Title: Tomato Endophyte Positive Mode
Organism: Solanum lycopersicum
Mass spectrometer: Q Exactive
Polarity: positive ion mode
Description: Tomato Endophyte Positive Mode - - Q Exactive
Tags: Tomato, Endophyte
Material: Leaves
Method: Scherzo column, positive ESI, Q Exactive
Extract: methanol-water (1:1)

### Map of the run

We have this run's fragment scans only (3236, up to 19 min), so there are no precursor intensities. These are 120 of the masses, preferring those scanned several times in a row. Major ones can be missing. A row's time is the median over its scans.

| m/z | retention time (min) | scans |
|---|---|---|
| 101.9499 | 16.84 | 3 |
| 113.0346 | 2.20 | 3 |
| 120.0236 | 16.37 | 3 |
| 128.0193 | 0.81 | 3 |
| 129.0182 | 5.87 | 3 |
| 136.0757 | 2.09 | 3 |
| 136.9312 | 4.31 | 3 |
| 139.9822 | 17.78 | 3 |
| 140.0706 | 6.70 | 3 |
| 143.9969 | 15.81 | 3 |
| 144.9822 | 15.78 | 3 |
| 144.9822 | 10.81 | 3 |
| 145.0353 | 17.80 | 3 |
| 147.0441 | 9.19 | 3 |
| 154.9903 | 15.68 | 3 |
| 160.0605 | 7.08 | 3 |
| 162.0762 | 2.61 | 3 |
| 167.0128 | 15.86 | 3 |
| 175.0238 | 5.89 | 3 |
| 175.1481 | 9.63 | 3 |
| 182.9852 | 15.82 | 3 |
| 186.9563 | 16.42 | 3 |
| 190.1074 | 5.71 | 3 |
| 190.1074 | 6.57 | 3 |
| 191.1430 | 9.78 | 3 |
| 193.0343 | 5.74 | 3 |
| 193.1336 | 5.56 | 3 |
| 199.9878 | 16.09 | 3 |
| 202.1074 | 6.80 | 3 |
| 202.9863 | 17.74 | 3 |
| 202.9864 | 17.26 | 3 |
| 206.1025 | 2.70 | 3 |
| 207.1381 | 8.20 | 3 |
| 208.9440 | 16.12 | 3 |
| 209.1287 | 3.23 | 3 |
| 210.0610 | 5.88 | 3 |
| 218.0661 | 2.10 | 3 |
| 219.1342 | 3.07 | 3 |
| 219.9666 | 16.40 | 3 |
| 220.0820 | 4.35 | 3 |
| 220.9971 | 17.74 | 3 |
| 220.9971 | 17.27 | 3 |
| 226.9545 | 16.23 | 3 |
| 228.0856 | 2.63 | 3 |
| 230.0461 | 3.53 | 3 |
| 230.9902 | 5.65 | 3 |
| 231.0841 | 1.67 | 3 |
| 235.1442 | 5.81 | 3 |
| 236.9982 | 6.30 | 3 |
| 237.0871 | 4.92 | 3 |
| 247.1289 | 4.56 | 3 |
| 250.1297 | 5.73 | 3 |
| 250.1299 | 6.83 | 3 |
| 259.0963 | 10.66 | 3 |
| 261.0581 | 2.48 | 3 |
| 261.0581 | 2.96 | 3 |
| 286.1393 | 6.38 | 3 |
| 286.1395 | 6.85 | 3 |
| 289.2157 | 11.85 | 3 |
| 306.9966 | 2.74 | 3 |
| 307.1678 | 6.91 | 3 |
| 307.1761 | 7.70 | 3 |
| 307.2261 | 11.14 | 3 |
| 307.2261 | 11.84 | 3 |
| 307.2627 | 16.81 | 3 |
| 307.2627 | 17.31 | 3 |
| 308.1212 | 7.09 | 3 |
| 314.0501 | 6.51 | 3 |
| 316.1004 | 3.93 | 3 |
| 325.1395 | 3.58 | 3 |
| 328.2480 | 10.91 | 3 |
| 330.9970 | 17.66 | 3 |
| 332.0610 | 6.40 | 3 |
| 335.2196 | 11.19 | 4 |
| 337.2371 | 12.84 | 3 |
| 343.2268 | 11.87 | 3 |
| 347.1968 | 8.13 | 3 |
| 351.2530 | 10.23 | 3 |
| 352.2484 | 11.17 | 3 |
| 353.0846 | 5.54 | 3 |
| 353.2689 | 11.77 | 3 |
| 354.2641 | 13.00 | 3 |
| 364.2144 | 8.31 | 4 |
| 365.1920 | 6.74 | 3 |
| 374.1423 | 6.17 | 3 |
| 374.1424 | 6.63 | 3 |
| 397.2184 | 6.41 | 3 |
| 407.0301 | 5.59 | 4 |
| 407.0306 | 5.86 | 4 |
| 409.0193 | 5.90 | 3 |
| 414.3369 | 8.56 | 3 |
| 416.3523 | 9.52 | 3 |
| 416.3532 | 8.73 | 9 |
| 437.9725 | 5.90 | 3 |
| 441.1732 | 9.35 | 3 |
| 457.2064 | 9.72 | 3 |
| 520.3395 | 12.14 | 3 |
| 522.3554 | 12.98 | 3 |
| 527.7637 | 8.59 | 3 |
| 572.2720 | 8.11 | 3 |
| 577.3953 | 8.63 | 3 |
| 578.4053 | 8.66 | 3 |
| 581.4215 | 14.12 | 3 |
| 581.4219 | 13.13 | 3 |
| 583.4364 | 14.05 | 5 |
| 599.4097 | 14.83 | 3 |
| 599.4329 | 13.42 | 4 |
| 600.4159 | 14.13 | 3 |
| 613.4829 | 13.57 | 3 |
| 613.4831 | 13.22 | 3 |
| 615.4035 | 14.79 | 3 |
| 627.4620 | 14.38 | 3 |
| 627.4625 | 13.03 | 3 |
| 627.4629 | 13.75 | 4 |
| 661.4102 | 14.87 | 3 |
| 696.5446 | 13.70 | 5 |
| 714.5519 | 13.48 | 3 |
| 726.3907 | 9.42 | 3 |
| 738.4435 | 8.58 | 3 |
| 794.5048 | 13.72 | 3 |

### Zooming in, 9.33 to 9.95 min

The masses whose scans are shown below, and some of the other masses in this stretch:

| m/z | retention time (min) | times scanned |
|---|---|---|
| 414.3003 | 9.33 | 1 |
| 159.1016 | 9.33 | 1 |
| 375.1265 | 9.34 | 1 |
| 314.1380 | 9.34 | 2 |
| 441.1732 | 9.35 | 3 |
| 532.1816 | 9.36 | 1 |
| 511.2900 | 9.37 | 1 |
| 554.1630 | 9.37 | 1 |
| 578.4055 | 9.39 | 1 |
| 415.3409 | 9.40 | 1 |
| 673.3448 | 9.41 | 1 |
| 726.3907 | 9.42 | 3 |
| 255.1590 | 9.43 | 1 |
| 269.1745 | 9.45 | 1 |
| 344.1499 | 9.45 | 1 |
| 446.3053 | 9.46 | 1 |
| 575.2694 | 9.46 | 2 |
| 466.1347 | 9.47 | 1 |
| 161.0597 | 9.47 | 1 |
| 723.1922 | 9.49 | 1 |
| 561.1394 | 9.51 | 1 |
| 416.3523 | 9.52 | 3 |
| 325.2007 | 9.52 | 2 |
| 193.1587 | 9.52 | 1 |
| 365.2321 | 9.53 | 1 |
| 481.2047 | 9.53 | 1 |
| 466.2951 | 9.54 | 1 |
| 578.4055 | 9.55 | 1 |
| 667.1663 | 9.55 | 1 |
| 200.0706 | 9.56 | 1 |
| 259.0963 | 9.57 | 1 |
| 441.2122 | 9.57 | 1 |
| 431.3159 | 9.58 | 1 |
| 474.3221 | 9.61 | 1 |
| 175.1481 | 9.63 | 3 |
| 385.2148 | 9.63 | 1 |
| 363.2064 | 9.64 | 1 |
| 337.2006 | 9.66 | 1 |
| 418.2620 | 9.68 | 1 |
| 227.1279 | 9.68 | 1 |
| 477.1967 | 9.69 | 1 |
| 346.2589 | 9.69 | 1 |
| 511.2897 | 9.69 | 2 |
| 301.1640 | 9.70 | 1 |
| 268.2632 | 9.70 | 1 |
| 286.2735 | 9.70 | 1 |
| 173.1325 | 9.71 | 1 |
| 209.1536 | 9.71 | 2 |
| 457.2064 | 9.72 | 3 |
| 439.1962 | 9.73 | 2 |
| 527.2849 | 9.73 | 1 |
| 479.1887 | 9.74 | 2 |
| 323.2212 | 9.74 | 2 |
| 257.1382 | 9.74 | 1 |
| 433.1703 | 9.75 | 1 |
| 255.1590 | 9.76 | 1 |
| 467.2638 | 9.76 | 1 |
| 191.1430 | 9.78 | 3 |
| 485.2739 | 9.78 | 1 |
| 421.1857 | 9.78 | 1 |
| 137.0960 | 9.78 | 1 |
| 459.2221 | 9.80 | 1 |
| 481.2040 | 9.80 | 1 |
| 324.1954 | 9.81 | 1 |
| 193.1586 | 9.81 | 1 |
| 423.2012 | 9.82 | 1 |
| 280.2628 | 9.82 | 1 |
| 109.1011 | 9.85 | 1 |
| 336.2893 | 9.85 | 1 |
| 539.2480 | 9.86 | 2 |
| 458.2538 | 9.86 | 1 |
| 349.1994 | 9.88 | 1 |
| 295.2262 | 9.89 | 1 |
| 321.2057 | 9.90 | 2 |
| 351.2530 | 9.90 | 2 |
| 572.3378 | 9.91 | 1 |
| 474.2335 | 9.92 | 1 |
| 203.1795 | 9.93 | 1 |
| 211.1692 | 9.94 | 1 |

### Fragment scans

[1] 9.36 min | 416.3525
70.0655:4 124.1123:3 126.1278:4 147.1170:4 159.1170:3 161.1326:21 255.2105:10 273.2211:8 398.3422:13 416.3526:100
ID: [M+H]+ of Tomatidine (C27H45NO2); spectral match. CC1CCC2(NC1)OC1CC3C4CCC5CC(O)CCC5(C)C4CCC3(C)C1C2C. Compound class: Lipids and lipid-like molecules / Steroids and steroid derivatives.
Peak formulas, by exact mass:
70.0655 C4H8N+
124.1123 C8H14N+
126.1278 C8H16N+
147.1170 C11H15+
159.1170 C12H15+
161.1326 C12H17+
255.2105 C19H27+
273.2211 C19H29O+
398.3422 C27H44NO+
416.3526 C27H46NO2+ (precursor)

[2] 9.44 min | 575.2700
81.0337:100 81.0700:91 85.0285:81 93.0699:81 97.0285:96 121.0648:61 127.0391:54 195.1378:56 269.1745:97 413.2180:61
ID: Composition C27H43O13+; not identified further. Confidence 0.93.
Peak formulas, by exact mass:
81.0337 C5H5O+
81.0700 C6H9+
85.0285 C4H5O2+
93.0699 C7H9+
97.0285 C5H5O2+
121.0648 C8H9O+
127.0391 C6H7O3+
195.1378 C12H19O2+
269.1745 C15H25O4+
413.2180 C21H33O8+

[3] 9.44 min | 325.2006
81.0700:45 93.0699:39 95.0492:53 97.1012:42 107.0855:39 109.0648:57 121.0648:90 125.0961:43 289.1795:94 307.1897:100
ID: Composition C18H29O5+; not identified further. Confidence 1.00.
Peak formulas, by exact mass:
81.0700 C6H9+
93.0699 C7H9+
95.0492 C6H7O+
97.1012 C7H13+
107.0855 C8H11+
109.0648 C7H9O+
121.0648 C8H9O+
125.0961 C8H13O+
289.1795 C18H25O3+
307.1897 C18H27O4+

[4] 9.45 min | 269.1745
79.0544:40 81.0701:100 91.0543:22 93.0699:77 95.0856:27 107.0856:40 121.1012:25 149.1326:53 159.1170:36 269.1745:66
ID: Composition C15H25O4+; not identified further. Confidence 1.00.
Peak formulas, by exact mass:
79.0544 C6H7+
81.0701 C6H9+
91.0543 C7H7+
93.0699 C7H9+
95.0856 C7H11+
107.0856 C8H11+
121.1012 C9H13+
149.1326 C11H17+
159.1170 C12H15+
269.1745 C15H25O4+ (precursor)

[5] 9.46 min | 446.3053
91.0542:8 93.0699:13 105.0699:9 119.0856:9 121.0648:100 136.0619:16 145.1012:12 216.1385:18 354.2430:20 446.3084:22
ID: The ion is best explained as C30H40NO2+.
Peak formulas, by exact mass:
91.0542 C7H7+
93.0699 C7H9+
105.0699 C8H9+
119.0856 C9H11+
121.0648 C8H9O+
145.1012 C11H13+
216.1385 C14H18NO+
354.2430 C23H32NO2+
446.3084 C30H40NO2+ (precursor)

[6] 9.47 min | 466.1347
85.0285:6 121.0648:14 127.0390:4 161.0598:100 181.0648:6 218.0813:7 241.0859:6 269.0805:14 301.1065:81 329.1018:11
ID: Ion formula probably C21H24NO11+. Confidence 0.79.
Peak formulas, by exact mass:
85.0285 C4H5O2+
121.0648 C8H9O+
127.0390 C6H7O3+
161.0598 C10H9O2+
181.0648 C13H9O+
218.0813 C12H12NO3+
241.0859 C15H13O3+
269.0805 C16H13O4+
301.1065 C17H17O5+
329.1018 C18H17O6+

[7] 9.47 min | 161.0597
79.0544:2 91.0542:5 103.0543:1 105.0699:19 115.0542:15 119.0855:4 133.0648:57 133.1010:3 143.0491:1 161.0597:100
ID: Composition C10H9O2+; not identified further. Confidence 1.00.
Peak formulas, by exact mass:
91.0542 C7H7+
105.0699 C8H9+
115.0542 C9H7+
133.0648 C9H9O+
161.0597 C10H9O2+ (precursor)

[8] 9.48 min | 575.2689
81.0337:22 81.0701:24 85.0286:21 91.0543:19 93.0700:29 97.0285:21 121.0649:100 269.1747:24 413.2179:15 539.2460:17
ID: Ion formula probably C27H43O13+. Confidence 0.53.
Peak formulas, by exact mass:
81.0337 C5H5O+
81.0701 C6H9+
85.0286 C4H5O2+
91.0543 C7H7+
93.0700 C7H9+
97.0285 C5H5O2+
121.0649 C8H9O+
269.1747 C15H25O4+
413.2179 C21H33O8+

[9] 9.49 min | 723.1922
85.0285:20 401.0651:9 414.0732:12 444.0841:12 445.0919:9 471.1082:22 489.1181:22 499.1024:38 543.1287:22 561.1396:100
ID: Ion formula probably C36H35O16+. Confidence 0.51.
Peak formulas, by exact mass:
85.0285 C4H5O2+
401.0651 C23H13O7+
414.0732 C24H14O7+•
444.0841 C25H16O8+•
445.0919 C25H17O8+
471.1082 C27H19O8+
489.1181 C27H21O9+
499.1024 C28H19O9+
543.1287 C30H23O10+
561.1396 C30H25O11+

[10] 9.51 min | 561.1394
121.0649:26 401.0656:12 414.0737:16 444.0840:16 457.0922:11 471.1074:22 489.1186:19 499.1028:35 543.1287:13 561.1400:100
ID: Ion formula probably C30H25O11+. Confidence 0.57.
Peak formulas, by exact mass:
121.0649 C8H9O+
401.0656 C23H13O7+
414.0737 C24H14O7+•
444.0840 C25H16O8+•
457.0922 C26H17O8+
471.1074 C27H19O8+
489.1186 C27H21O9+
499.1028 C28H19O9+
543.1287 C30H23O10+
561.1400 C30H25O11+ (precursor)

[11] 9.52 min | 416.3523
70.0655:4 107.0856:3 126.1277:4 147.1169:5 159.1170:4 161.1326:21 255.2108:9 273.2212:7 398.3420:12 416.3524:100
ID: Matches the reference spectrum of Tomatidine. Formula C27H45NO2, ion [M+H]+, structure CC1CCC2(NC1)OC1CC3C4CCC5CC(O)CCC5(C)C4CCC3(C)C1C2C. Stereochemistry is not determined. Compound class: Lipids and lipid-like molecules > Steroids and steroid derivatives.
Peak formulas, by exact mass:
70.0655 C4H8N+
107.0856 C8H11+
126.1277 C8H16N+
147.1169 C11H15+
159.1170 C12H15+
161.1326 C12H17+
255.2108 C19H27+
273.2212 C19H29O+
398.3420 C27H44NO+
416.3524 C27H46NO2+ (precursor)

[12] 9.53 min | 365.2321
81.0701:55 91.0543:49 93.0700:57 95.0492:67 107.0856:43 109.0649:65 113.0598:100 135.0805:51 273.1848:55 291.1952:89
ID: Composition C21H33O5+; not identified further. Confidence 0.99.
Peak formulas, by exact mass:
81.0701 C6H9+
91.0543 C7H7+
93.0700 C7H9+
95.0492 C6H7O+
107.0856 C8H11+
109.0649 C7H9O+
113.0598 C6H9O2+
135.0805 C9H11O+
273.1848 C18H25O2+
291.1952 C18H27O3+

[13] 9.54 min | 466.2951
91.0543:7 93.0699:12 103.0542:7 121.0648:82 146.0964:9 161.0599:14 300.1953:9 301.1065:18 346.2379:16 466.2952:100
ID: Ion formula probably C29H40NO4+. Confidence 0.80.
Peak formulas, by exact mass:
91.0543 C7H7+
93.0699 C7H9+
103.0542 C8H7+
121.0648 C8H9O+
146.0964 C10H12N+
161.0599 C10H9O2+
300.1953 C19H26NO2+
346.2379 C21H32NO3+
466.2952 C29H40NO4+ (precursor)

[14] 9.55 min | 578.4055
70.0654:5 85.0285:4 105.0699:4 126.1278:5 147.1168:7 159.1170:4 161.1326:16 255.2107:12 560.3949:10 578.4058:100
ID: Composition C33H56NO7+; not identified further. Confidence 1.00. Class: Steroids and steroid derivatives.
Peak formulas, by exact mass:
70.0654 C4H8N+
85.0285 C4H5O2+
105.0699 C8H9+
126.1278 C8H16N+
147.1168 C11H15+
159.1170 C12H15+
161.1326 C12H17+
255.2107 C19H27+
560.3949 C33H54NO6+
578.4058 C33H56NO7+ (precursor)

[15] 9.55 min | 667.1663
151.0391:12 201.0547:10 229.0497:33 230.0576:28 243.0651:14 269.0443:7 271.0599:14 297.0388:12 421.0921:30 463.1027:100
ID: Likely formula C33H30O15 ([M+H]+, ion C33H31O15+). Confidence 0.95.
Peak formulas, by exact mass:
151.0391 C8H7O3+
201.0547 C12H9O3+
229.0497 C13H9O4+
230.0576 C13H10O4+•
243.0651 C14H11O4+
269.0443 C15H9O5+
271.0599 C15H11O5+
297.0388 C16H9O6+
421.0921 C23H17O8+
463.1027 C25H19O9+

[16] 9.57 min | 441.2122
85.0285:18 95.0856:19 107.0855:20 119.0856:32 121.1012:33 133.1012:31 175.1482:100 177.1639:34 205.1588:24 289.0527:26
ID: Composition C22H33O9+; not identified further. Confidence 0.97.
Peak formulas, by exact mass:
85.0285 C4H5O2+
95.0856 C7H11+
107.0855 C8H11+
119.0856 C9H11+
121.1012 C9H13+
133.1012 C10H13+
175.1482 C13H19+
177.1639 C13H21+
205.1588 C14H21O+

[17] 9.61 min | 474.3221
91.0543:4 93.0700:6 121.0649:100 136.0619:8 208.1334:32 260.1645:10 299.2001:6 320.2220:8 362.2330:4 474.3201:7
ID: Best formula C28H43NO5 as [M+H]+; not identified further.
Peak formulas, by exact mass:
93.0700 C7H9+
121.0649 C8H9O+
208.1334 C12H18NO2+
260.1645 C16H22NO2+
299.2001 C20H27O2+
320.2220 C19H30NO3+
362.2330 C21H32NO4+
474.3201 C28H44NO5+ (precursor)

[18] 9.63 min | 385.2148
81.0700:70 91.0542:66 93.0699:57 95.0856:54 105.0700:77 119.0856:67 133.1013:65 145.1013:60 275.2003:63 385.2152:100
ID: Level 4: C22H34O3 | [M+K]+.
Peak formulas, by exact mass:
81.0700 C6H9+
91.0542 C7H7+
93.0699 C7H9+
95.0856 C7H11+
105.0700 C8H9+
119.0856 C9H11+
133.1013 C10H13+
145.1013 C11H13+
275.2003 C18H27O2+
385.2152 C22H34KO3+ (precursor)

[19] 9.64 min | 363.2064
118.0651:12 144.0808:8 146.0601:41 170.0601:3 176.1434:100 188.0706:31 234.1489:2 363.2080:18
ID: Ion formula probably C23H27N2O2+. Confidence 0.83.
Peak formulas, by exact mass:
118.0651 C8H8N+
144.0808 C10H10N+
146.0601 C9H8NO+
176.1434 C12H18N+
188.0706 C11H10NO2+
363.2080 C23H27N2O2+ (precursor)

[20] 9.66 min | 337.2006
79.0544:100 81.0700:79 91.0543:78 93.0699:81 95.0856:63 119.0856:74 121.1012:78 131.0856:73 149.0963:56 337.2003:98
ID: Likely formula C19H28O5 ([M+H]+, ion C19H29O5+). Confidence 0.79.
Peak formulas, by exact mass:
79.0544 C6H7+
81.0700 C6H9+
91.0543 C7H7+
93.0699 C7H9+
95.0856 C7H11+
119.0856 C9H11+
121.1012 C9H13+
131.0856 C10H11+
149.0963 C10H13O+
337.2003 C19H29O5+ (precursor)

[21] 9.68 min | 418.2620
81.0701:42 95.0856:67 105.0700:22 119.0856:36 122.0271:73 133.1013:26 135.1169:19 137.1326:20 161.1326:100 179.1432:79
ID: Likely formula C21H39NO5S ([M+H]+, ion C21H40NO5S+). Confidence 0.97.
Peak formulas, by exact mass:
81.0701 C6H9+
95.0856 C7H11+
105.0700 C8H9+
119.0856 C9H11+
122.0271 C3H8NO2S+
133.1013 C10H13+
135.1169 C10H15+
137.1326 C10H17+
161.1326 C12H17+
179.1432 C12H19O+

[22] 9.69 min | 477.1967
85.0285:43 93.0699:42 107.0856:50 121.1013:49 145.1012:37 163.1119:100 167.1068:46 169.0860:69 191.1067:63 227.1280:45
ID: Likely formula C21H32O12 ([M+H]+, ion C21H33O12+). Confidence 0.71.
Peak formulas, by exact mass:
85.0285 C4H5O2+
93.0699 C7H9+
107.0856 C8H11+
121.1013 C9H13+
145.1012 C11H13+
163.1119 C11H15O+
167.1068 C10H15O2+
169.0860 C9H13O3+
191.1067 C12H15O2+
227.1280 C12H19O4+

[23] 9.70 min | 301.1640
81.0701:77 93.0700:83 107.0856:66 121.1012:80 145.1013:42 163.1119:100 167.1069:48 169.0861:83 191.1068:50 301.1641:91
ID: Ion formula probably C15H25O6+. Confidence 0.76.
Peak formulas, by exact mass:
81.0701 C6H9+
93.0700 C7H9+
107.0856 C8H11+
121.1012 C9H13+
145.1013 C11H13+
163.1119 C11H15O+
167.1069 C10H15O2+
169.0861 C9H13O3+
191.1068 C12H15O2+
301.1641 C15H25O6+ (precursor)

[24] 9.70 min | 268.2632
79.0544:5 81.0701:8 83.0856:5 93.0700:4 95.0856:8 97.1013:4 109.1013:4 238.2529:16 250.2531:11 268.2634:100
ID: Composition C17H34NO+; not identified further. Confidence 1.00.
Peak formulas, by exact mass:
79.0544 C6H7+
81.0701 C6H9+
83.0856 C6H11+
93.0700 C7H9+
95.0856 C7H11+
97.1013 C7H13+
109.1013 C8H13+
238.2529 C16H32N+
250.2531 C17H32N+
268.2634 C17H34NO+ (precursor)

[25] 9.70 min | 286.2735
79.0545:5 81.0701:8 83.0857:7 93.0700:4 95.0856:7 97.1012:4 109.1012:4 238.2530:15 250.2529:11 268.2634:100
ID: Likely formula C17H35NO2 ([M+H]+, ion C17H36NO2+). Confidence 1.00. Class: Organooxygen compounds.
Peak formulas, by exact mass:
79.0545 C6H7+
81.0701 C6H9+
83.0857 C6H11+
93.0700 C7H9+
95.0856 C7H11+
238.2530 C16H32N+
250.2529 C17H32N+
268.2634 C17H34NO+

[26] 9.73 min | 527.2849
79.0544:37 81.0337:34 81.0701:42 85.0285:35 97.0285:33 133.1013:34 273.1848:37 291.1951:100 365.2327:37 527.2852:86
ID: Composition C27H43O10+; not identified further. Confidence 0.93.
Peak formulas, by exact mass:
79.0544 C6H7+
81.0337 C5H5O+
81.0701 C6H9+
85.0285 C4H5O2+
97.0285 C5H5O2+
133.1013 C10H13+
273.1848 C18H25O2+
291.1951 C18H27O3+
365.2327 C21H33O5+
527.2852 C27H43O10+ (precursor)

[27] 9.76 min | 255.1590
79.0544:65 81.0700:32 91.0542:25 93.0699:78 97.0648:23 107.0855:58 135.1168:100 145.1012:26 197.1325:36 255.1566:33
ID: Likely formula C14H22O4 ([M+H]+, ion C14H23O4+). Confidence 0.74.
Peak formulas, by exact mass:
79.0544 C6H7+
81.0700 C6H9+
91.0542 C7H7+
93.0699 C7H9+
97.0648 C6H9O+
107.0855 C8H11+
135.1168 C10H15+
145.1012 C11H13+
255.1566 C14H23O4+ (precursor)

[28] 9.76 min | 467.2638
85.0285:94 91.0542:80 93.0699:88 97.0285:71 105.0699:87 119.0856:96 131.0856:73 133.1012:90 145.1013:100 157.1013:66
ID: Composition C25H39O8+; not identified further. Confidence 0.96.
Peak formulas, by exact mass:
85.0285 C4H5O2+
91.0542 C7H7+
93.0699 C7H9+
97.0285 C5H5O2+
105.0699 C8H9+
119.0856 C9H11+
131.0856 C10H11+
133.1012 C10H13+
145.1013 C11H13+
157.1013 C12H13+

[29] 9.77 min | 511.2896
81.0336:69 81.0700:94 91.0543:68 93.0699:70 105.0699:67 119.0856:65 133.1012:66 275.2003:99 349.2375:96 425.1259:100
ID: Ion formula probably C27H43O9+. Confidence 0.81.
Peak formulas, by exact mass:
81.0336 C5H5O+
81.0700 C6H9+
91.0543 C7H7+
93.0699 C7H9+
105.0699 C8H9+
119.0856 C9H11+
133.1012 C10H13+
275.2003 C18H27O2+
349.2375 C21H33O4+

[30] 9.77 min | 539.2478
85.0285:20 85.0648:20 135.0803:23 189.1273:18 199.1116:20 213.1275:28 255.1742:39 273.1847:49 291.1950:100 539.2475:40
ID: Composition C27H39O11+; not identified further. Confidence 0.97.
Peak formulas, by exact mass:
85.0285 C4H5O2+
85.0648 C5H9O+
135.0803 C9H11O+
189.1273 C13H17O+
199.1116 C14H15O+
213.1275 C15H17O+
255.1742 C18H23O+
273.1847 C18H25O2+
291.1950 C18H27O3+
539.2475 C27H39O11+ (precursor)

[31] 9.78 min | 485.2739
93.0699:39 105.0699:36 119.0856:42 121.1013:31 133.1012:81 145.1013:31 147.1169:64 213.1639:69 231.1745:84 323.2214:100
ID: Tentatively the lipid MGMG 16:4 (C25H40O9, [M+H]+). Confidence 0.58.
Peak formulas, by exact mass:
93.0699 C7H9+
105.0699 C8H9+
119.0856 C9H11+
121.1013 C9H13+
133.1012 C10H13+
145.1013 C11H13+
147.1169 C11H15+
213.1639 C16H21+
231.1745 C16H23O+
323.2214 C19H31O4+

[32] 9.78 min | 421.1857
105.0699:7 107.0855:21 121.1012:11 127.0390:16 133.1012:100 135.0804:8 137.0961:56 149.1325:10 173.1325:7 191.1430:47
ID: Composition C22H29O8+; not identified further. Confidence 0.93.
Peak formulas, by exact mass:
105.0699 C8H9+
107.0855 C8H11+
121.1012 C9H13+
127.0390 C6H7O3+
133.1012 C10H13+
135.0804 C9H11O+
137.0961 C9H13O+
149.1325 C11H17+
173.1325 C13H17+
191.1430 C13H19O+

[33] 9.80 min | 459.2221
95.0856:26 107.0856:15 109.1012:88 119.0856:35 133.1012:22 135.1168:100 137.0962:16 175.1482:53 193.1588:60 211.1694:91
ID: Composition C22H35O10+; not identified further. Confidence 1.00. Class: Fatty Acyls.
Peak formulas, by exact mass:
95.0856 C7H11+
107.0856 C8H11+
109.1012 C8H13+
119.0856 C9H11+
133.1012 C10H13+
135.1168 C10H15+
137.0962 C9H13O+
175.1482 C13H19+
193.1588 C13H21O+
211.1694 C13H23O2+

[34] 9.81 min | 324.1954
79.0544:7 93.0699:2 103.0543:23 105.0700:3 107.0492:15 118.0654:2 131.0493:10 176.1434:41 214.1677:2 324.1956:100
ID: Composition C21H26NO2+; not identified further. Confidence 0.99.
Peak formulas, by exact mass:
79.0544 C6H7+
93.0699 C7H9+
103.0543 C8H7+
105.0700 C8H9+
107.0492 C7H7O+
118.0654 C8H8N+
131.0493 C9H7O+
176.1434 C12H18N+
324.1956 C21H26NO2+ (precursor)

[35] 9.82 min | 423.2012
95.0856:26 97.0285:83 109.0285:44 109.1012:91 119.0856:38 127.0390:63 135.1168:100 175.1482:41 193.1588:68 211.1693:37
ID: Composition C22H31O8+; not identified further. Confidence 0.99.
Peak formulas, by exact mass:
95.0856 C7H11+
97.0285 C5H5O2+
109.0285 C6H5O2+
109.1012 C8H13+
119.0856 C9H11+
127.0390 C6H7O3+
135.1168 C10H15+
175.1482 C13H19+
193.1588 C13H21O+
211.1693 C13H23O2+

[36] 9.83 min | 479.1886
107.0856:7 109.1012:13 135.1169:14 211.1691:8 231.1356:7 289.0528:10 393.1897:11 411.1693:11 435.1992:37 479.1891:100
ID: Ion formula probably C22H32NaO10+. Confidence 0.82.
Peak formulas, by exact mass:
107.0856 C8H11+
109.1012 C8H13+
135.1169 C10H15+
211.1691 C13H23O2+
231.1356 C13H20NaO2+
289.0528 C9H14NaO9+
393.1897 C19H30NaO7+
435.1992 C21H32NaO8+
479.1891 C22H32NaO10+ (precursor)

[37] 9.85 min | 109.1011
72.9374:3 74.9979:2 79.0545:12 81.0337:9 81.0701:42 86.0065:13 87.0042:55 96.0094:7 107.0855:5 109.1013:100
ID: Composition C8H13+; not identified further. May be an in-source fragment.

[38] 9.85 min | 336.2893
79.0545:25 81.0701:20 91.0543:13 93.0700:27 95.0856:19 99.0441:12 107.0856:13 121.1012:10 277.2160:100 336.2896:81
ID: Composition C21H38NO2+; not identified further. Confidence 1.00. Class: Organonitrogen compounds.
Peak formulas, by exact mass:
79.0545 C6H7+
81.0701 C6H9+
91.0543 C7H7+
93.0700 C7H9+
95.0856 C7H11+
99.0441 C5H7O2+
107.0856 C8H11+
121.1012 C9H13+
277.2160 C18H29O2+
336.2896 C21H38NO2+ (precursor)

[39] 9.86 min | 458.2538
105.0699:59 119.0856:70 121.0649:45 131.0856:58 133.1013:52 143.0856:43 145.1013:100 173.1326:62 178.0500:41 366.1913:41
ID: Ion formula probably C26H36NO6+. Confidence 0.63.
Peak formulas, by exact mass:
105.0699 C8H9+
119.0856 C9H11+
121.0649 C8H9O+
131.0856 C10H11+
133.1013 C10H13+
143.0856 C11H11+
145.1013 C11H13+
173.1326 C13H17+
178.0500 C9H8NO3+
366.1913 C19H28NO6+

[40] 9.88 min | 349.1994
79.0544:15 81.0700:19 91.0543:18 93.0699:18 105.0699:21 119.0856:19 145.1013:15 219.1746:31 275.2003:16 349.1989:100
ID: Likely formula C18H30O5 ([M+Na]+, ion C18H30NaO5+). This scan alone may not settle the call. Confidence 0.84.
Peak formulas, by exact mass:
79.0544 C6H7+
81.0700 C6H9+
91.0543 C7H7+
93.0699 C7H9+
105.0699 C8H9+
119.0856 C9H11+
145.1013 C11H13+
219.1746 C15H23O+
275.2003 C18H27O2+
349.1989 C18H30NaO5+ (precursor)

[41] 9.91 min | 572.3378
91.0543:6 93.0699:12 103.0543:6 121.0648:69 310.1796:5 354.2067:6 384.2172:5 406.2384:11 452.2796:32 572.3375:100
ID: Tentative formulas, best first: C36H46NO5+ 0.62. Assuming C36H46NO5+: assigned product ions: 452.2796 C28H38NO4+, 406.2384 C26H32NO3+, 384.2172 C23H30NO4+, 354.2067 C22H28NO3+, 310.1796 C20H24NO2+, 121.0648 C8H9O+, 103.0543 C8H7+, 93.0699 C7H9+, 91.0543 C7H7+.

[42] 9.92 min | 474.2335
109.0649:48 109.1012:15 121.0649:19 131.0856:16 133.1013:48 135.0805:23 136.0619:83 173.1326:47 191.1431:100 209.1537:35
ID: Likely formula C22H32O10 ([M+NH4]+, ion C22H36NO10+). Confidence 0.96.
Peak formulas, by exact mass:
109.0649 C7H9O+
109.1012 C8H13+
121.0649 C8H9O+
131.0856 C10H11+
133.1013 C10H13+
135.0805 C9H11O+
173.1326 C13H17+
191.1431 C13H19O+
209.1537 C13H21O2+

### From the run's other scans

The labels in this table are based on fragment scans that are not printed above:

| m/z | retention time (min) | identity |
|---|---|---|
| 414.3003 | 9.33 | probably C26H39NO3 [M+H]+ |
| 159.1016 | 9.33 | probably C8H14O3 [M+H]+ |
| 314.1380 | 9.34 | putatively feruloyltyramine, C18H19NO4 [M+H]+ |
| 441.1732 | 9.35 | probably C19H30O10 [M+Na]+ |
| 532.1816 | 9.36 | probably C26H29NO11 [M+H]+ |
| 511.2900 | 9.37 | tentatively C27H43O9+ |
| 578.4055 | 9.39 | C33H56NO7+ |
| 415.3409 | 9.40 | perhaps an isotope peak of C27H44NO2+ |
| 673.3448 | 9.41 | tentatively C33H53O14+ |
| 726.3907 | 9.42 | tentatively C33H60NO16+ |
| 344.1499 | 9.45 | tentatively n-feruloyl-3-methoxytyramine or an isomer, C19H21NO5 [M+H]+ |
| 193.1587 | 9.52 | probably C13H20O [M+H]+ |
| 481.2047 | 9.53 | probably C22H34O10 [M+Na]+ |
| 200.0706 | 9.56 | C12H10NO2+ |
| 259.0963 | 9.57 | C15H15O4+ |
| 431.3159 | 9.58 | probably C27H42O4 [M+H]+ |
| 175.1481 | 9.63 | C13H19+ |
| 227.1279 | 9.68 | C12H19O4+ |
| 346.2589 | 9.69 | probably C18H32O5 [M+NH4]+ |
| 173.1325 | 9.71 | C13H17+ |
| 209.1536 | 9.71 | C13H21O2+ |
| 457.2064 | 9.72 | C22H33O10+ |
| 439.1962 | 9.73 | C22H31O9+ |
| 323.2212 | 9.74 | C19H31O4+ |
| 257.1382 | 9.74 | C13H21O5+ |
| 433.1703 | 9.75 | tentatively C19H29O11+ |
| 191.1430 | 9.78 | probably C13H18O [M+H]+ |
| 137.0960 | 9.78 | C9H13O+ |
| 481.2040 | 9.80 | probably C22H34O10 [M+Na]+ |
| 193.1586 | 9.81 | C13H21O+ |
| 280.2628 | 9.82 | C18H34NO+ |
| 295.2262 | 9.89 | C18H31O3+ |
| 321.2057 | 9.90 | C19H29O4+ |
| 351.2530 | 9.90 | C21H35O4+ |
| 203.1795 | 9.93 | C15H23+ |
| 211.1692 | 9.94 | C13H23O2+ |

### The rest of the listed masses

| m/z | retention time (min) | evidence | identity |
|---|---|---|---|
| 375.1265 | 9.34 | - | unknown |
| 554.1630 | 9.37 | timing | probably [M+Na]+ of the molecule that gives 532.1816 (C26H29NO11) |
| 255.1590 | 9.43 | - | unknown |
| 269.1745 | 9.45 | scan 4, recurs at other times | C15H25O4+ (perhaps background, or a peak's tail) |
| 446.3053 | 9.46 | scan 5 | C30H40NO2+ |
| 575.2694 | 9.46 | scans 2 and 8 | C27H43O13+ |
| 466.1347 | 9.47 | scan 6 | tentatively C21H24NO11+ |
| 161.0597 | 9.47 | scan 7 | C10H9O2+ |
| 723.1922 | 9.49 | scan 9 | tentatively C36H35O16+ |
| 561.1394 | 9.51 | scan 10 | tentatively C30H25O11+ |
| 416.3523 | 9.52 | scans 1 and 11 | putatively Tomatidine, C27H45NO2 [M+H]+ |
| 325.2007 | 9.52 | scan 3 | C18H29O5+ |
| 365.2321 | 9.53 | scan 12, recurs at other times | C21H33O5+ (perhaps background, or a peak's tail) |
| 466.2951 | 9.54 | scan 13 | tentatively C29H40NO4+ |
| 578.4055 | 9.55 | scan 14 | C33H56NO7+ |
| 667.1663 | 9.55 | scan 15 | probably C33H30O15 [M+H]+ |
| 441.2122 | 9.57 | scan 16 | C22H33O9+ |
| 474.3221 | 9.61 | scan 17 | probably C28H43NO5 [M+H]+ |
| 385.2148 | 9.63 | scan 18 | probably C22H34O3 [M+K]+ |
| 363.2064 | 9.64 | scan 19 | tentatively C23H27N2O2+ |
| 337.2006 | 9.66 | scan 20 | probably C19H28O5 [M+H]+ |
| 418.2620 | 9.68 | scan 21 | probably C21H39NO5S [M+H]+ |
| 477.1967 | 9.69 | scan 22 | probably C21H32O12 [M+H]+ |
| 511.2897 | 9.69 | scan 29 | tentatively C27H43O9+ |
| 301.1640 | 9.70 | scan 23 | tentatively C15H25O6+ |
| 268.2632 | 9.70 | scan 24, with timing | probably [M+H-H2O]+ of the molecule that gives 286.2735 (C17H35NO2) |
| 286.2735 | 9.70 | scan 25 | probably C17H35NO2 [M+H]+ |
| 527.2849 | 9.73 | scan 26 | C27H43O10+ |
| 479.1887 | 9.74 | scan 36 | tentatively C22H32NaO10+ |
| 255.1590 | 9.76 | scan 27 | probably C14H22O4 [M+H]+ |
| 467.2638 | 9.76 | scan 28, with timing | probably [M+H-H2O]+ of the molecule that gives 485.2739 (tentatively MGMG 16:4) |
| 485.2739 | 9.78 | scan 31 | tentatively MGMG 16:4, C25H40O9 [M+H]+ |
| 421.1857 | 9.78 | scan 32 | C22H29O8+ |
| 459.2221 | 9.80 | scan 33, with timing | probably [M+H]+ of the molecule that gives 481.2040 (C22H34O10) |
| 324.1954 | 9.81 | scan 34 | C21H26NO2+ |
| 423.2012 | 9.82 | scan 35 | C22H31O8+ |
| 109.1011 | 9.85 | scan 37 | probably C8H13+ |
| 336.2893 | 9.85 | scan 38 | C21H38NO2+ |
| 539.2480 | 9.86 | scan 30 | C27H39O11+ |
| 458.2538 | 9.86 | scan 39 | tentatively C26H36NO6+ |
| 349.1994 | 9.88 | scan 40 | probably C18H30O5 [M+Na]+ |
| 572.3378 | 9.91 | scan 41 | unknown |
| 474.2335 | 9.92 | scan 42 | probably C22H32O10 [M+NH4]+ |

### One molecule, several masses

- At 9.36 min, 2 masses probably come from one molecule, C26H29NO11: 532.1816 [M+H]+ and 554.1630 [M+Na]+.
- At 9.70 min, 2 masses probably come from one molecule, C17H35NO2: 286.2735 [M+H]+ and 268.2632 [M+H-H2O]+.
- At 9.78 min, 2 masses probably come from one molecule, tentatively MGMG 16:4 (C25H40O9): 485.2739 [M+H]+ and 467.2638 [M+H-H2O]+.
- At 9.80 min, 2 masses probably come from one molecule, C22H34O10: 481.2040 [M+Na]+ and 459.2221 [M+H]+.